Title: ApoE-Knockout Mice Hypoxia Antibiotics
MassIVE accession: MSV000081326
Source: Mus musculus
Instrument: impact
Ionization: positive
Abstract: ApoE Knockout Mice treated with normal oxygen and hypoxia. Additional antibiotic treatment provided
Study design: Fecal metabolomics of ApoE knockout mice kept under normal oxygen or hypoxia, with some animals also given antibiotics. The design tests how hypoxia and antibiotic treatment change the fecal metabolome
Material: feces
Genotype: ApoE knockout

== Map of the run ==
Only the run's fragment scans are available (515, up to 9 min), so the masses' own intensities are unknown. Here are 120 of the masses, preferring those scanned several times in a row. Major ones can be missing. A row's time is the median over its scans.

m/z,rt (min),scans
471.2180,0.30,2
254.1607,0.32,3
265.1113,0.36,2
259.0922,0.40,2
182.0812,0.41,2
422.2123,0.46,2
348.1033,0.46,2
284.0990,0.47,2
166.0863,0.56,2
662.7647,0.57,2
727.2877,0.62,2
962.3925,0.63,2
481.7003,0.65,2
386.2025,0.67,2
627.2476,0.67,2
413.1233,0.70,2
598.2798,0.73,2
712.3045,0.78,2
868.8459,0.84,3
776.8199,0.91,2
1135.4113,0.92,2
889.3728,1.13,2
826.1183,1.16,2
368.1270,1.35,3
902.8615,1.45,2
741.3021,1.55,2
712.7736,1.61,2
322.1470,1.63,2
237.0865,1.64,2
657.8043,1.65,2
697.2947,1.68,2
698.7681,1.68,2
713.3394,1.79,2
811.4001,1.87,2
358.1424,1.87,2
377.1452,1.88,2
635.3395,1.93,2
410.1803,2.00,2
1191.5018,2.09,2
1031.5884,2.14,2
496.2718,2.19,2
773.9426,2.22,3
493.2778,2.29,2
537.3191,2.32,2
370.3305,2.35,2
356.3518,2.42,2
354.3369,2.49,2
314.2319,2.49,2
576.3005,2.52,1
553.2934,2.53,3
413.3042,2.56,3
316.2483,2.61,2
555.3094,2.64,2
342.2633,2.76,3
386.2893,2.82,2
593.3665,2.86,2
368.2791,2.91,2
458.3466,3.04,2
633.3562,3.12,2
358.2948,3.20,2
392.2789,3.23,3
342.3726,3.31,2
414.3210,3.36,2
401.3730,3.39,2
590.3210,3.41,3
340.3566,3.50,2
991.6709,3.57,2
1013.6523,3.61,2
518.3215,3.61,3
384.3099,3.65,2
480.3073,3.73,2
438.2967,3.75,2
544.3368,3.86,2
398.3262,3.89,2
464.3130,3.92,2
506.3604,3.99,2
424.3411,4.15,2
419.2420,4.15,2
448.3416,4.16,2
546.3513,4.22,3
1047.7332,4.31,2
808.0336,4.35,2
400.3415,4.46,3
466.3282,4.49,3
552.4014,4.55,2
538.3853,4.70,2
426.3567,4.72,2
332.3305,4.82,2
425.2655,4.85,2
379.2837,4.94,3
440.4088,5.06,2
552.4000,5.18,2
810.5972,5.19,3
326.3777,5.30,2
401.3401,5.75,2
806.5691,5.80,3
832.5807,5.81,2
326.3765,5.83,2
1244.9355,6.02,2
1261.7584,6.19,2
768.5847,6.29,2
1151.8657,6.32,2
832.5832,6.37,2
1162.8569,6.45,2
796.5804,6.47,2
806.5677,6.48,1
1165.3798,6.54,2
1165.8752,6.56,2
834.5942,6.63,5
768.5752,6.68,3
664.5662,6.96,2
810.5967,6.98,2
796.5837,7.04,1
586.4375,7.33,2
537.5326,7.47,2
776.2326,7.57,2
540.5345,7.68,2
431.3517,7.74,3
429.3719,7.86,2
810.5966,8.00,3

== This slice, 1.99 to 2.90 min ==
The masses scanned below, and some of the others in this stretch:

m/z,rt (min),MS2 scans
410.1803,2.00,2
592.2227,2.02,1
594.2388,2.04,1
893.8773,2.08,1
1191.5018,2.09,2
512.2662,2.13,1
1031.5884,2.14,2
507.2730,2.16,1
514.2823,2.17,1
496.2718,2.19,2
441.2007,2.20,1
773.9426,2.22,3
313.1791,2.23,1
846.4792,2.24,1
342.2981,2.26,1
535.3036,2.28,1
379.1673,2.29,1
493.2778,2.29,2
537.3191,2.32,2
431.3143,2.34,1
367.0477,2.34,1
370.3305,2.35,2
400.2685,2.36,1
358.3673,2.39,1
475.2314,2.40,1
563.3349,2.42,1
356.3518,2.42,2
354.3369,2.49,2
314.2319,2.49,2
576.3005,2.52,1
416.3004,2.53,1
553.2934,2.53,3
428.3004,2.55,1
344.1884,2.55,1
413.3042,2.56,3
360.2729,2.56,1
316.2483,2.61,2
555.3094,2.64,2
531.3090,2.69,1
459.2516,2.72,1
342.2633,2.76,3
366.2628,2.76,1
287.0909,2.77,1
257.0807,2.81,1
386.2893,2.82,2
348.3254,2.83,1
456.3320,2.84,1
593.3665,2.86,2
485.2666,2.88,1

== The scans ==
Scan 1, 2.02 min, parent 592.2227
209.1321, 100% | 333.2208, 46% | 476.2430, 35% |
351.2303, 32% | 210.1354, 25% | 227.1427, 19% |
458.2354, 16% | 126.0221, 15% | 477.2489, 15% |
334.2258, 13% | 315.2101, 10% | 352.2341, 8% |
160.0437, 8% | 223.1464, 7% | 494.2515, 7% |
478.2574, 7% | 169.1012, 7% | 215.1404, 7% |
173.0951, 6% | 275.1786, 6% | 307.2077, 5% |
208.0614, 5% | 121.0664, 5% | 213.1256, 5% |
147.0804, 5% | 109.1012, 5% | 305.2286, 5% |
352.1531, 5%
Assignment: Composition C26H42NO10S2+; not identified further. Likely class: Steroids and steroid derivatives.
Annotated peaks: m/z 476.2430 C23H40O8S+•; m/z 351.2303 C24H31O2+; m/z 333.2208 C24H29O+; m/z 315.2101 C24H27+; m/z 307.2077 C19H31OS+; m/z 305.2286 C20H33S+; m/z 275.1786 C21H23+; m/z 227.1427 C16H19O+; m/z 223.1464 C17H19+; m/z 213.1256 C15H17O+; m/z 209.1321 C16H17+; m/z 173.0951 C12H13O+; m/z 169.1012 C13H13+; m/z 147.0804 C10H11O+; m/z 126.0221 C2H8NO3S+; m/z 109.1012 C8H13+

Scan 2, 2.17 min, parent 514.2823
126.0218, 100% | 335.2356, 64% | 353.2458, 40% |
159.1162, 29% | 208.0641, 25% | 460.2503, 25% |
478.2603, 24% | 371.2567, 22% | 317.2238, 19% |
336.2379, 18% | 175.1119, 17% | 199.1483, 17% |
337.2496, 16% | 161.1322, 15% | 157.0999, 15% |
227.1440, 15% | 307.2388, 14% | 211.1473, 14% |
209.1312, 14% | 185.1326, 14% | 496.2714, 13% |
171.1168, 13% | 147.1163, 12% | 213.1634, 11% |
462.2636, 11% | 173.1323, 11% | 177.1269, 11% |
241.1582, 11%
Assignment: Ion C26H44NO7S+, likely [M+H]+ of C26H43NO7S; structure open. Likely class: Steroids and steroid derivatives.
Ranked candidates for C26H43NO7S [M+H]+: CC(CCC(=O)NCCS(=O)(=O)O)C1CCC2C3C(=O)C(O)C4CC(O)CCC4(C)C3CCC12C (in silico), p=0.12; 7-oxo-taurodeoxycholate, CC(CCC(=O)NCCS(=O)(=O)O)C1CCC2C3C(=O)CC4CC(O)CCC4(C)C3CC(O)C12C, p=0.05; other, p=0.83
Annotated peaks: m/z 496.2714 C26H42NO6S+ loss of H2O; m/z 478.2603 C26H40NO5S+ loss of 2 H2O; m/z 460.2503 C26H38NO4S+ loss of 3 H2O; m/z 371.2567 C24H35O3+; m/z 353.2458 C24H33O2+; m/z 337.2496 C24H33O+; m/z 335.2356 C24H31O+; m/z 317.2238 C24H29+; m/z 241.1582 C17H21O+; m/z 213.1634 C16H21+; m/z 211.1473 C16H19+; m/z 209.1312 C16H17+; m/z 208.0641 C7H14NO4S+; m/z 199.1483 C15H19+; m/z 185.1326 C14H17+; m/z 177.1269 C12H17O+; m/z 175.1119 C12H15O+; m/z 173.1323 C13H17+; m/z 171.1168 C13H15+; m/z 161.1322 C12H17+; m/z 159.1162 C12H15+; m/z 157.0999 C12H13+; m/z 147.1163 C11H15+; m/z 126.0218 C2H8NO3S+

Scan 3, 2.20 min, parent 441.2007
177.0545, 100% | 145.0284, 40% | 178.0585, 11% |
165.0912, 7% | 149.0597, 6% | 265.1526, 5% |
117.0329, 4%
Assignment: Tentative: Diferuloyl putrescine (C24H28N2O6, [M+H]+), COc1cc(C=CC(=O)NCCCCNC(=O)C=Cc2ccc(O)c(OC)c2)ccc1O, or a close isomer.
Annotated peaks: m/z 265.1526 C14H21N2O3+; m/z 177.0545 C10H9O3+; m/z 149.0597 C9H9O2+; m/z 145.0284 C9H5O2+; m/z 117.0329 C8H5O+

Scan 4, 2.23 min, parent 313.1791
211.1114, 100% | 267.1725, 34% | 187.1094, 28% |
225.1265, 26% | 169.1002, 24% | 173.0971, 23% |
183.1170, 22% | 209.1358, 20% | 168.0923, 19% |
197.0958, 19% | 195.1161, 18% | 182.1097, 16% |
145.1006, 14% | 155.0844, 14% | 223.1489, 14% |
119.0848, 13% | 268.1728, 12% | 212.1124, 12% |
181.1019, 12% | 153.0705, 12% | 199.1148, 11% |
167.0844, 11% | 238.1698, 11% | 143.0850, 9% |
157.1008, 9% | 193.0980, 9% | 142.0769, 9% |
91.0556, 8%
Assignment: Ion C20H25O3+, likely [M+H]+ of C20H24O3; structure open.
Ranked candidates for C20H24O3 [M+H]+: CCc1c(C)ccc2c1C(=O)CC1C3(C)CCCC21COC3=O, p=0.26; C=C(C)c1ccc2c(c1)C(=O)CC1C(C)(C(=O)O)CCCC21C (in silico), p=0.08; CCc1c(C)ccc2c1C(=O)CC1C3(C)CCCC21OCC3=O, p=0.04; other, p=0.62
Annotated peaks: m/z 267.1725 C19H23O+ loss of CH2O2; m/z 238.1698 C18H22+•; m/z 225.1265 C16H17O+ loss of C4H8O2; m/z 211.1114 C15H15O+; m/z 197.0958 C14H13O+; m/z 195.1161 C15H15+; m/z 183.1170 C14H15+; m/z 169.1002 C13H13+; m/z 168.0923 C13H12+•; m/z 167.0844 C13H11+; m/z 157.1008 C12H13+; m/z 155.0844 C12H11+; m/z 145.1006 C11H13+; m/z 143.0850 C11H11+; m/z 119.0848 C9H11+

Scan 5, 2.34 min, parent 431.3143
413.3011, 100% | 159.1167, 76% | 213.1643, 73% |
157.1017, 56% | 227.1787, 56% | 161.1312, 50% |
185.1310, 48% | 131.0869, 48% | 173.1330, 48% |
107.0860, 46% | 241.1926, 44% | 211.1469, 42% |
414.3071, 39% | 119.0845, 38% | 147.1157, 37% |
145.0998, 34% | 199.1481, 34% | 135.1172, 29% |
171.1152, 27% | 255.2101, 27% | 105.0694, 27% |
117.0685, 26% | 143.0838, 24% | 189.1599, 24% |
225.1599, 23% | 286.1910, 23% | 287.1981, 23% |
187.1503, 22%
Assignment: Composition C27H43O4+; not identified further. Likely class: Steroids and steroid derivatives.
Annotated peaks: m/z 413.3011 C27H41O3+ loss of H2O; m/z 287.1981 C19H27O2+; m/z 286.1910 C19H26O2+•; m/z 255.2101 C19H27+; m/z 241.1926 C18H25+; m/z 227.1787 C17H23+; m/z 213.1643 C16H21+; m/z 211.1469 C16H19+; m/z 199.1481 C15H19+; m/z 185.1310 C14H17+; m/z 171.1152 C13H15+; m/z 161.1312 C12H17+; m/z 159.1167 C12H15+; m/z 147.1157 C11H15+; m/z 145.0998 C11H13+; m/z 135.1172 C10H15+; m/z 119.0845 C9H11+; m/z 117.0685 C9H9+; m/z 107.0860 C8H11+; m/z 105.0694 C8H9+

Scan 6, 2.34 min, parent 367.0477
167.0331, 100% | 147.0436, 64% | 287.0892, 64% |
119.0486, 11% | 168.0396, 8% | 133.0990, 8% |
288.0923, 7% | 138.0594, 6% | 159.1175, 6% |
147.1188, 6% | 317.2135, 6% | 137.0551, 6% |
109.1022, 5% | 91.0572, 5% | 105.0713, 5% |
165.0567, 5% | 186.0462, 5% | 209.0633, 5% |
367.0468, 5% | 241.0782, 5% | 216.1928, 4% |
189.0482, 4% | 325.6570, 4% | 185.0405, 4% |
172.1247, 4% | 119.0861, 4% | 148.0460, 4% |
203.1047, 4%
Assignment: Ion C16H15O8S+, likely [M+H]+ of C16H14O8S; structure open.
Annotated peaks: m/z 367.0468 C16H15O8S+ (precursor); m/z 287.0892 C16H15O5+ loss of SO3; m/z 185.0405 C12H9S+; m/z 167.0331 C8H7O4+; m/z 147.0436 C9H7O2+; m/z 119.0486 C8H7O+

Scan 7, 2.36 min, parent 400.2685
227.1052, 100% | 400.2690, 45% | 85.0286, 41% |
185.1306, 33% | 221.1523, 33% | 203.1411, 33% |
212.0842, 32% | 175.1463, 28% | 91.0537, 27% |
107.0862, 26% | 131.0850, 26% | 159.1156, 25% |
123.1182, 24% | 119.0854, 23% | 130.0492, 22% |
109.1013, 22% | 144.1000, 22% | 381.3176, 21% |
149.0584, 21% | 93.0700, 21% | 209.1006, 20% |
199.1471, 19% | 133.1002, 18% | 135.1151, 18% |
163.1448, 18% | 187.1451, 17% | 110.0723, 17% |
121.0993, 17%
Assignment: Lipid: CAR 14:2;O2 (C21H37NO6, [M+H]+).
Annotated peaks: m/z 400.2690 C21H38NO6+ (precursor); m/z 221.1523 C14H21O2+; m/z 209.1006 C8H17O6+; m/z 203.1411 C14H19O+; m/z 199.1471 C15H19+; m/z 185.1306 C14H17+; m/z 159.1156 C12H15+; m/z 149.0584 C9H9O2+; m/z 133.1002 C10H13+; m/z 131.0850 C10H11+; m/z 130.0492 C5H8NO3+; m/z 119.0854 C9H11+; m/z 109.1013 C8H13+; m/z 93.0700 C7H9+; m/z 91.0537 C7H7+; m/z 85.0286 C4H5O2+

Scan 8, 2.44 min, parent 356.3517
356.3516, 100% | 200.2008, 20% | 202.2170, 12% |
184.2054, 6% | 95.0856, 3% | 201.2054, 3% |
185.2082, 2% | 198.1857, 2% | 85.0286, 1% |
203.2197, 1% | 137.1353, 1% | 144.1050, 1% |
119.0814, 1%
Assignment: Composition C22H46NO2+; not identified further.
Annotated peaks: m/z 356.3516 C22H46NO2+ (precursor); m/z 202.2170 C12H28NO+; m/z 200.2008 C12H26NO+; m/z 198.1857 C12H24NO+; m/z 184.2054 C12H26N+; m/z 95.0856 C7H11+; m/z 85.0286 C4H5O2+

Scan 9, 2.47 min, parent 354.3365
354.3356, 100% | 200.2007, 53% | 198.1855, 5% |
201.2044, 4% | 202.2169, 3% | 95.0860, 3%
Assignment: Composition C22H44NO2+; not identified further.
Annotated peaks: m/z 354.3356 C22H44NO2+ (precursor); m/z 202.2169 C12H28NO+; m/z 200.2007 C12H26NO+; m/z 198.1855 C12H24NO+; m/z 95.0860 C7H11+

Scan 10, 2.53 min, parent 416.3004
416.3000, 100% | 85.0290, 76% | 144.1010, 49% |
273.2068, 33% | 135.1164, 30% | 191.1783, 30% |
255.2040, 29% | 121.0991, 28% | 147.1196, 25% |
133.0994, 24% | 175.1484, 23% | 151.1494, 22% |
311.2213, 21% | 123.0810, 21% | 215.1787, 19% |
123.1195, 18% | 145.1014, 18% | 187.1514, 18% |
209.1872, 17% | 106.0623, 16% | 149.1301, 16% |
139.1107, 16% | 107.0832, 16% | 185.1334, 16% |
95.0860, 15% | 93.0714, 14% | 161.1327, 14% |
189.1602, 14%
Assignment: CAR 15:1;O2, C22H41NO6, [M+H]+; acylcarnitine by its class-specific fragments.
Annotated peaks: m/z 416.3000 C22H42NO6+ (precursor); m/z 311.2213 C18H31O4+; m/z 215.1787 C16H23+; m/z 191.1783 C14H23+; m/z 175.1484 C13H19+; m/z 161.1327 C12H17+; m/z 144.1010 C7H14NO2+; m/z 139.1107 C9H15O+; m/z 135.1164 C10H15+; m/z 95.0860 C7H11+; m/z 85.0290 C4H5O2+

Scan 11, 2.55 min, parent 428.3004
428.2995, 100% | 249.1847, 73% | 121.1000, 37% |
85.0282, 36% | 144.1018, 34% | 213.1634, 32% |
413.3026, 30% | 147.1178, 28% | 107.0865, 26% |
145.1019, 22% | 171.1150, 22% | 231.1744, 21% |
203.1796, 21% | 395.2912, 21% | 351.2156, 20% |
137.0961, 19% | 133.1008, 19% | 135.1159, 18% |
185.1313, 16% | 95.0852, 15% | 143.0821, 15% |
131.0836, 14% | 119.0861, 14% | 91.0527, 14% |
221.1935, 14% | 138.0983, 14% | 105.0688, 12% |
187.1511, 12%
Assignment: CAR 16:2;O2, C23H41NO6, [M+H]+; acylcarnitine by its class-specific fragments.
Annotated peaks: m/z 428.2995 C23H42NO6+ (precursor); m/z 351.2156 C20H31O5+; m/z 249.1847 C16H25O2+; m/z 231.1744 C16H23O+; m/z 213.1634 C16H21+; m/z 203.1796 C15H23+; m/z 185.1313 C14H17+; m/z 144.1018 C7H14NO2+; m/z 137.0961 C9H13O+; m/z 135.1159 C10H15+; m/z 133.1008 C10H13+; m/z 121.1000 C9H13+; m/z 119.0861 C9H11+; m/z 105.0688 C8H9+; m/z 95.0852 C7H11+; m/z 85.0282 C4H5O2+

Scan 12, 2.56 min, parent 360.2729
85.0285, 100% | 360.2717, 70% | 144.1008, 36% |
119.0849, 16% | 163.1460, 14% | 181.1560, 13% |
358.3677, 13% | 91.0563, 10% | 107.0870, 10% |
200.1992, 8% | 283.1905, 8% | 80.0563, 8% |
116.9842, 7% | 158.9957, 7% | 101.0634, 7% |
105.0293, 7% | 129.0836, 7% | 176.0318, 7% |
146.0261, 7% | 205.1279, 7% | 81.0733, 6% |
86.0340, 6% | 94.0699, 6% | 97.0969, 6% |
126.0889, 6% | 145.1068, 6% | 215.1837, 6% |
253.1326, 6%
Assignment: Lipid: CAR 12:0;O (C19H37NO5, [M+H]+). The places of the oxygens and of any double bond are not determined.
Annotated peaks: m/z 360.2717 C19H38NO5+ (precursor); m/z 283.1905 C16H27O4+; m/z 200.1992 C12H26NO+; m/z 144.1008 C7H14NO2+; m/z 119.0849 C9H11+; m/z 85.0285 C4H5O2+

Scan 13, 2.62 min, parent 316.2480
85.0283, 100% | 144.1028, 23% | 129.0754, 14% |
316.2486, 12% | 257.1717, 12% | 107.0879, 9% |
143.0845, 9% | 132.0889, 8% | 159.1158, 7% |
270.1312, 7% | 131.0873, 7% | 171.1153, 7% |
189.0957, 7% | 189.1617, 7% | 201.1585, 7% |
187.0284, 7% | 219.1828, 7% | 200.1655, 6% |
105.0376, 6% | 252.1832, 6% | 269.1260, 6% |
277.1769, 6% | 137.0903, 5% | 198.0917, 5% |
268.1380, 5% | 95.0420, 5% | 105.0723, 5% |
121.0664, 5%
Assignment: Level 3: CAR 10:0 | C17H33NO4 | [M+H]+.
Annotated peaks: m/z 316.2486 C17H34NO4+ (precursor); m/z 171.1153 C13H15+; m/z 159.1158 C12H15+; m/z 143.0845 C11H11+; m/z 85.0283 C4H5O2+

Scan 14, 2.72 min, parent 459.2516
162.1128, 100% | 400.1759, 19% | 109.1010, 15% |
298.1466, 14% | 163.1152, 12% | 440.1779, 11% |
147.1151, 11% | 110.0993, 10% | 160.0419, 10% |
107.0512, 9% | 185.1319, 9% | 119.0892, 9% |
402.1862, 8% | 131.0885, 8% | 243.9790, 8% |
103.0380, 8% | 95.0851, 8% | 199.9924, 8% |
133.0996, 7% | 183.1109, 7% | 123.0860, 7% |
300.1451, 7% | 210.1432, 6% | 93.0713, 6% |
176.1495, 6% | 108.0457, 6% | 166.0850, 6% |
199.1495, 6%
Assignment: Candidate ion formulas, none certain: C22H39N2O6S+, score 0.12. Mass differences fit C3H9N to 400.1759. Fragments with one fitting formula: 162.1128 C7H16NO3+, 109.1010 C8H13+, 103.0380 C4H7O3+, 95.0851 C7H11+.

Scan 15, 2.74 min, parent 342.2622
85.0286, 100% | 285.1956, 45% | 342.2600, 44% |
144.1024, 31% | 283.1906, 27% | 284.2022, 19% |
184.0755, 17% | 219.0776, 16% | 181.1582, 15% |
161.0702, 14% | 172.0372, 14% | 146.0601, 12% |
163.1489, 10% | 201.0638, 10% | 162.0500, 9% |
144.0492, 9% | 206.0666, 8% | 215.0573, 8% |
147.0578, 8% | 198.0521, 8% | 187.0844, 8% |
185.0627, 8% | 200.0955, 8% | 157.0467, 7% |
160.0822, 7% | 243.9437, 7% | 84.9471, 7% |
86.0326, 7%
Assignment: acylcarnitine; CAR 12:1; C19H35NO4; [M+H]+.
Annotated peaks: m/z 342.2600 C19H36NO4+ (precursor); m/z 283.1906 C16H27O4+ loss of C3H9N; m/z 181.1582 C12H21O+; m/z 146.0601 C9H8NO+; m/z 85.0286 C4H5O2+

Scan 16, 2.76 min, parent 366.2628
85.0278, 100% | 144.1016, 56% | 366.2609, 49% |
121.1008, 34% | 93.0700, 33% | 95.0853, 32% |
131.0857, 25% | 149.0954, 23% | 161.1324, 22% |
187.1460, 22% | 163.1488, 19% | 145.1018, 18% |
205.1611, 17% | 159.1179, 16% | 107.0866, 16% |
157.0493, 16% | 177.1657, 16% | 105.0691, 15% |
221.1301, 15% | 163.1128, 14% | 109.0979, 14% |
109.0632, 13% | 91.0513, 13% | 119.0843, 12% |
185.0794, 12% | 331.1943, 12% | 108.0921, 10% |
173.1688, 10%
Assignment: Composition C21H36NO4+; not identified further.
Annotated peaks: m/z 366.2609 C21H36NO4+ (precursor); m/z 185.0794 C9H13O4+; m/z 161.1324 C12H17+; m/z 157.0493 C7H9O4+; m/z 149.0954 C10H13O+; m/z 144.1016 C7H14NO2+; m/z 131.0857 C10H11+; m/z 121.1008 C9H13+; m/z 119.0843 C9H11+; m/z 105.0691 C8H9+; m/z 95.0853 C7H11+; m/z 93.0700 C7H9+; m/z 85.0278 C4H5O2+

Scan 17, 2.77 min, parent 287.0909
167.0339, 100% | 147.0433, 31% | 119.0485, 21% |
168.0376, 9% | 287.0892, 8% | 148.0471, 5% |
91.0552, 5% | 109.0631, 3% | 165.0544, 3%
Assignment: [M+H]+ of Sakuranetin (C16H14O5); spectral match. COc1cc(O)c2c(c1)OC(c1ccc(O)cc1)CC2=O Stereochemistry is not determined. Class: Phenylpropanoids and polyketides > Flavonoids.
Annotated peaks: m/z 287.0892 C16H15O5+ (precursor); m/z 167.0339 C8H7O4+; m/z 147.0433 C9H7O2+; m/z 119.0485 C8H7O+

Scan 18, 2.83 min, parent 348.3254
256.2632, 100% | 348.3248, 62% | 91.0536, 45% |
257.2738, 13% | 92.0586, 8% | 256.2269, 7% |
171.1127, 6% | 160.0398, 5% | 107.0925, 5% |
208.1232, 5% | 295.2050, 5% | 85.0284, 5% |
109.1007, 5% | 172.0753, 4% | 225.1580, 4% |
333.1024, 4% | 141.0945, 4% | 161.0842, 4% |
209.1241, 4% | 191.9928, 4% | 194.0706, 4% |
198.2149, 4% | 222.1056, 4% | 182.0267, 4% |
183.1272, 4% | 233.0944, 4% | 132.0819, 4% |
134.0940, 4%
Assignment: Composition C23H42NO+; not identified further. Likely class: Benzene and substituted derivatives.
Annotated peaks: m/z 348.3248 C23H42NO+ (precursor); m/z 256.2632 C16H34NO+ loss of C7H8; m/z 109.1007 C8H13+; m/z 91.0536 C7H7+

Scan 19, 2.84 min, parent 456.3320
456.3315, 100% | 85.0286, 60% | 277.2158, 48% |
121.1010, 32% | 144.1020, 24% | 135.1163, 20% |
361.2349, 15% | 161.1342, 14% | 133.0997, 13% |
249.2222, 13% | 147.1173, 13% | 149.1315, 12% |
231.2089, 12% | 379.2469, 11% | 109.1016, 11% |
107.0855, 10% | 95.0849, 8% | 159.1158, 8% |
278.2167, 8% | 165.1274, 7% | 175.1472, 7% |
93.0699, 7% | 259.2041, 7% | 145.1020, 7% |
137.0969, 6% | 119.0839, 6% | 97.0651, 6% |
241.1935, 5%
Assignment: acylcarnitine; CAR 18:2;O2; C25H45NO6; [M+H]+.
Annotated peaks: m/z 456.3315 C25H46NO6+ (precursor); m/z 379.2469 C22H35O5+; m/z 361.2349 C22H33O4+; m/z 277.2158 C18H29O2+; m/z 241.1935 C18H25+; m/z 231.2089 C17H27+; m/z 175.1472 C13H19+; m/z 165.1274 C11H17O+; m/z 159.1158 C12H15+; m/z 149.1315 C11H17+; m/z 147.1173 C11H15+; m/z 144.1020 C7H14NO2+; m/z 135.1163 C10H15+; m/z 133.0997 C10H13+; m/z 121.1010 C9H13+; m/z 109.1016 C8H13+; m/z 107.0855 C8H11+; m/z 97.0651 C6H9O+; m/z 95.0849 C7H11+; m/z 93.0699 C7H9+; m/z 85.0286 C4H5O2+

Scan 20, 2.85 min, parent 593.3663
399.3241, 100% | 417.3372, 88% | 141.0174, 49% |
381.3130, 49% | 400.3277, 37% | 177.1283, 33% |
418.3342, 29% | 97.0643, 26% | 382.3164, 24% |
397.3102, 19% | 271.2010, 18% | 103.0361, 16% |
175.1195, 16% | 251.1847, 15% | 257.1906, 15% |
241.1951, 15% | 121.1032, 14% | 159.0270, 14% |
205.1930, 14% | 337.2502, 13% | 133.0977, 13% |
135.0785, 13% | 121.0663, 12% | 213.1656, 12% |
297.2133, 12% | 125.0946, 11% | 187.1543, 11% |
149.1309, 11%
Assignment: Ion C33H53O9+, likely [M+H]+ of C33H52O9; structure open. Likely class: Steroids and steroid derivatives.
Annotated peaks: m/z 417.3372 C27H45O3+; m/z 399.3241 C27H43O2+; m/z 397.3102 C27H41O2+; m/z 381.3130 C27H41O+; m/z 337.2502 C24H33O+; m/z 257.1906 C18H25O+; m/z 251.1847 C12H27O5+; m/z 241.1951 C18H25+; m/z 205.1930 C15H25+; m/z 149.1309 C11H17+; m/z 141.0174 C6H5O4+; m/z 125.0946 C8H13O+; m/z 97.0643 C6H9O+

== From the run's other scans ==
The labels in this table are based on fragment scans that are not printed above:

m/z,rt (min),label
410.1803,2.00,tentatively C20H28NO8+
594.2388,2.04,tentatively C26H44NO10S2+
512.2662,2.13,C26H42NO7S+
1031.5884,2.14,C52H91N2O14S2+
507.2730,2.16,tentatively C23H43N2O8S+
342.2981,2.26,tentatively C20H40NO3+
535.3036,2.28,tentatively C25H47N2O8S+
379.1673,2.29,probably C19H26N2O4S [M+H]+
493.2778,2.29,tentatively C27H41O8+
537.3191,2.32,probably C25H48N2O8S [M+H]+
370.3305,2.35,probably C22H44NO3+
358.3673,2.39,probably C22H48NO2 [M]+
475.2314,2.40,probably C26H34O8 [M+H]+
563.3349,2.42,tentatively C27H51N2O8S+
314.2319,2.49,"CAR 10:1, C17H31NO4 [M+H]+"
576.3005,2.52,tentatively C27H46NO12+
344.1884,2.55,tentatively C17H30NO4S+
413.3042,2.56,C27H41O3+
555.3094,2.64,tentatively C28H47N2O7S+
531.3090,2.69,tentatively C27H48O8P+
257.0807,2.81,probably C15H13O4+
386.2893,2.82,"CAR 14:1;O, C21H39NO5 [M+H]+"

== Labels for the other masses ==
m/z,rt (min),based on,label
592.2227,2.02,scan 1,C26H42NO10S2+
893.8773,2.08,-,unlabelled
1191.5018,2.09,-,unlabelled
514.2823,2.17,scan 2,probably C26H43NO7S [M+H]+
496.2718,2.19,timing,probably [M+H-H2O]+ of the molecule that gives 514.2823 (C26H43NO7S)
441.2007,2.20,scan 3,"tentatively Diferuloyl putrescine or an isomer, C24H28N2O6 [M+H]+"
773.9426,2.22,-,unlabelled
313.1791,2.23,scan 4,probably C20H24O3 [M+H]+
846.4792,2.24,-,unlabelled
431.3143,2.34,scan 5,C27H43O4+
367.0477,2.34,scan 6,probably C16H14O8S [M+H]+
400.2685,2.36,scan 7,"CAR 14:2;O2, C21H37NO6 [M+H]+"
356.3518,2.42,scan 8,C22H46NO2+
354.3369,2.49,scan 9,C22H44NO2+
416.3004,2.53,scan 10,"CAR 15:1;O2, C22H41NO6 [M+H]+"
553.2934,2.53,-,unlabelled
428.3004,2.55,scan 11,"CAR 16:2;O2, C23H41NO6 [M+H]+"
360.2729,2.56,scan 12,"CAR 12:0;O, C19H37NO5 [M+H]+"
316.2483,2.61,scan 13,"CAR 10:0, C17H33NO4 [M+H]+"
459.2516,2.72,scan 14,unlabelled
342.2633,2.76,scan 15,"CAR 12:1, C19H35NO4 [M+H]+"
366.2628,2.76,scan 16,C21H36NO4+
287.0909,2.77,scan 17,"putatively Sakuranetin, C16H14O5 [M+H]+"
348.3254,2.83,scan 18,C23H42NO+
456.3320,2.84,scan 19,"CAR 18:2;O2, C25H45NO6 [M+H]+"
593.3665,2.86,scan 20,probably C33H52O9 [M+H]+
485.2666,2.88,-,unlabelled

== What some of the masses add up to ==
- At 2.17 min, 2 masses probably come from one molecule, C26H43NO7S: 514.2823 [M+H]+ and 496.2718 [M+H-H2O]+.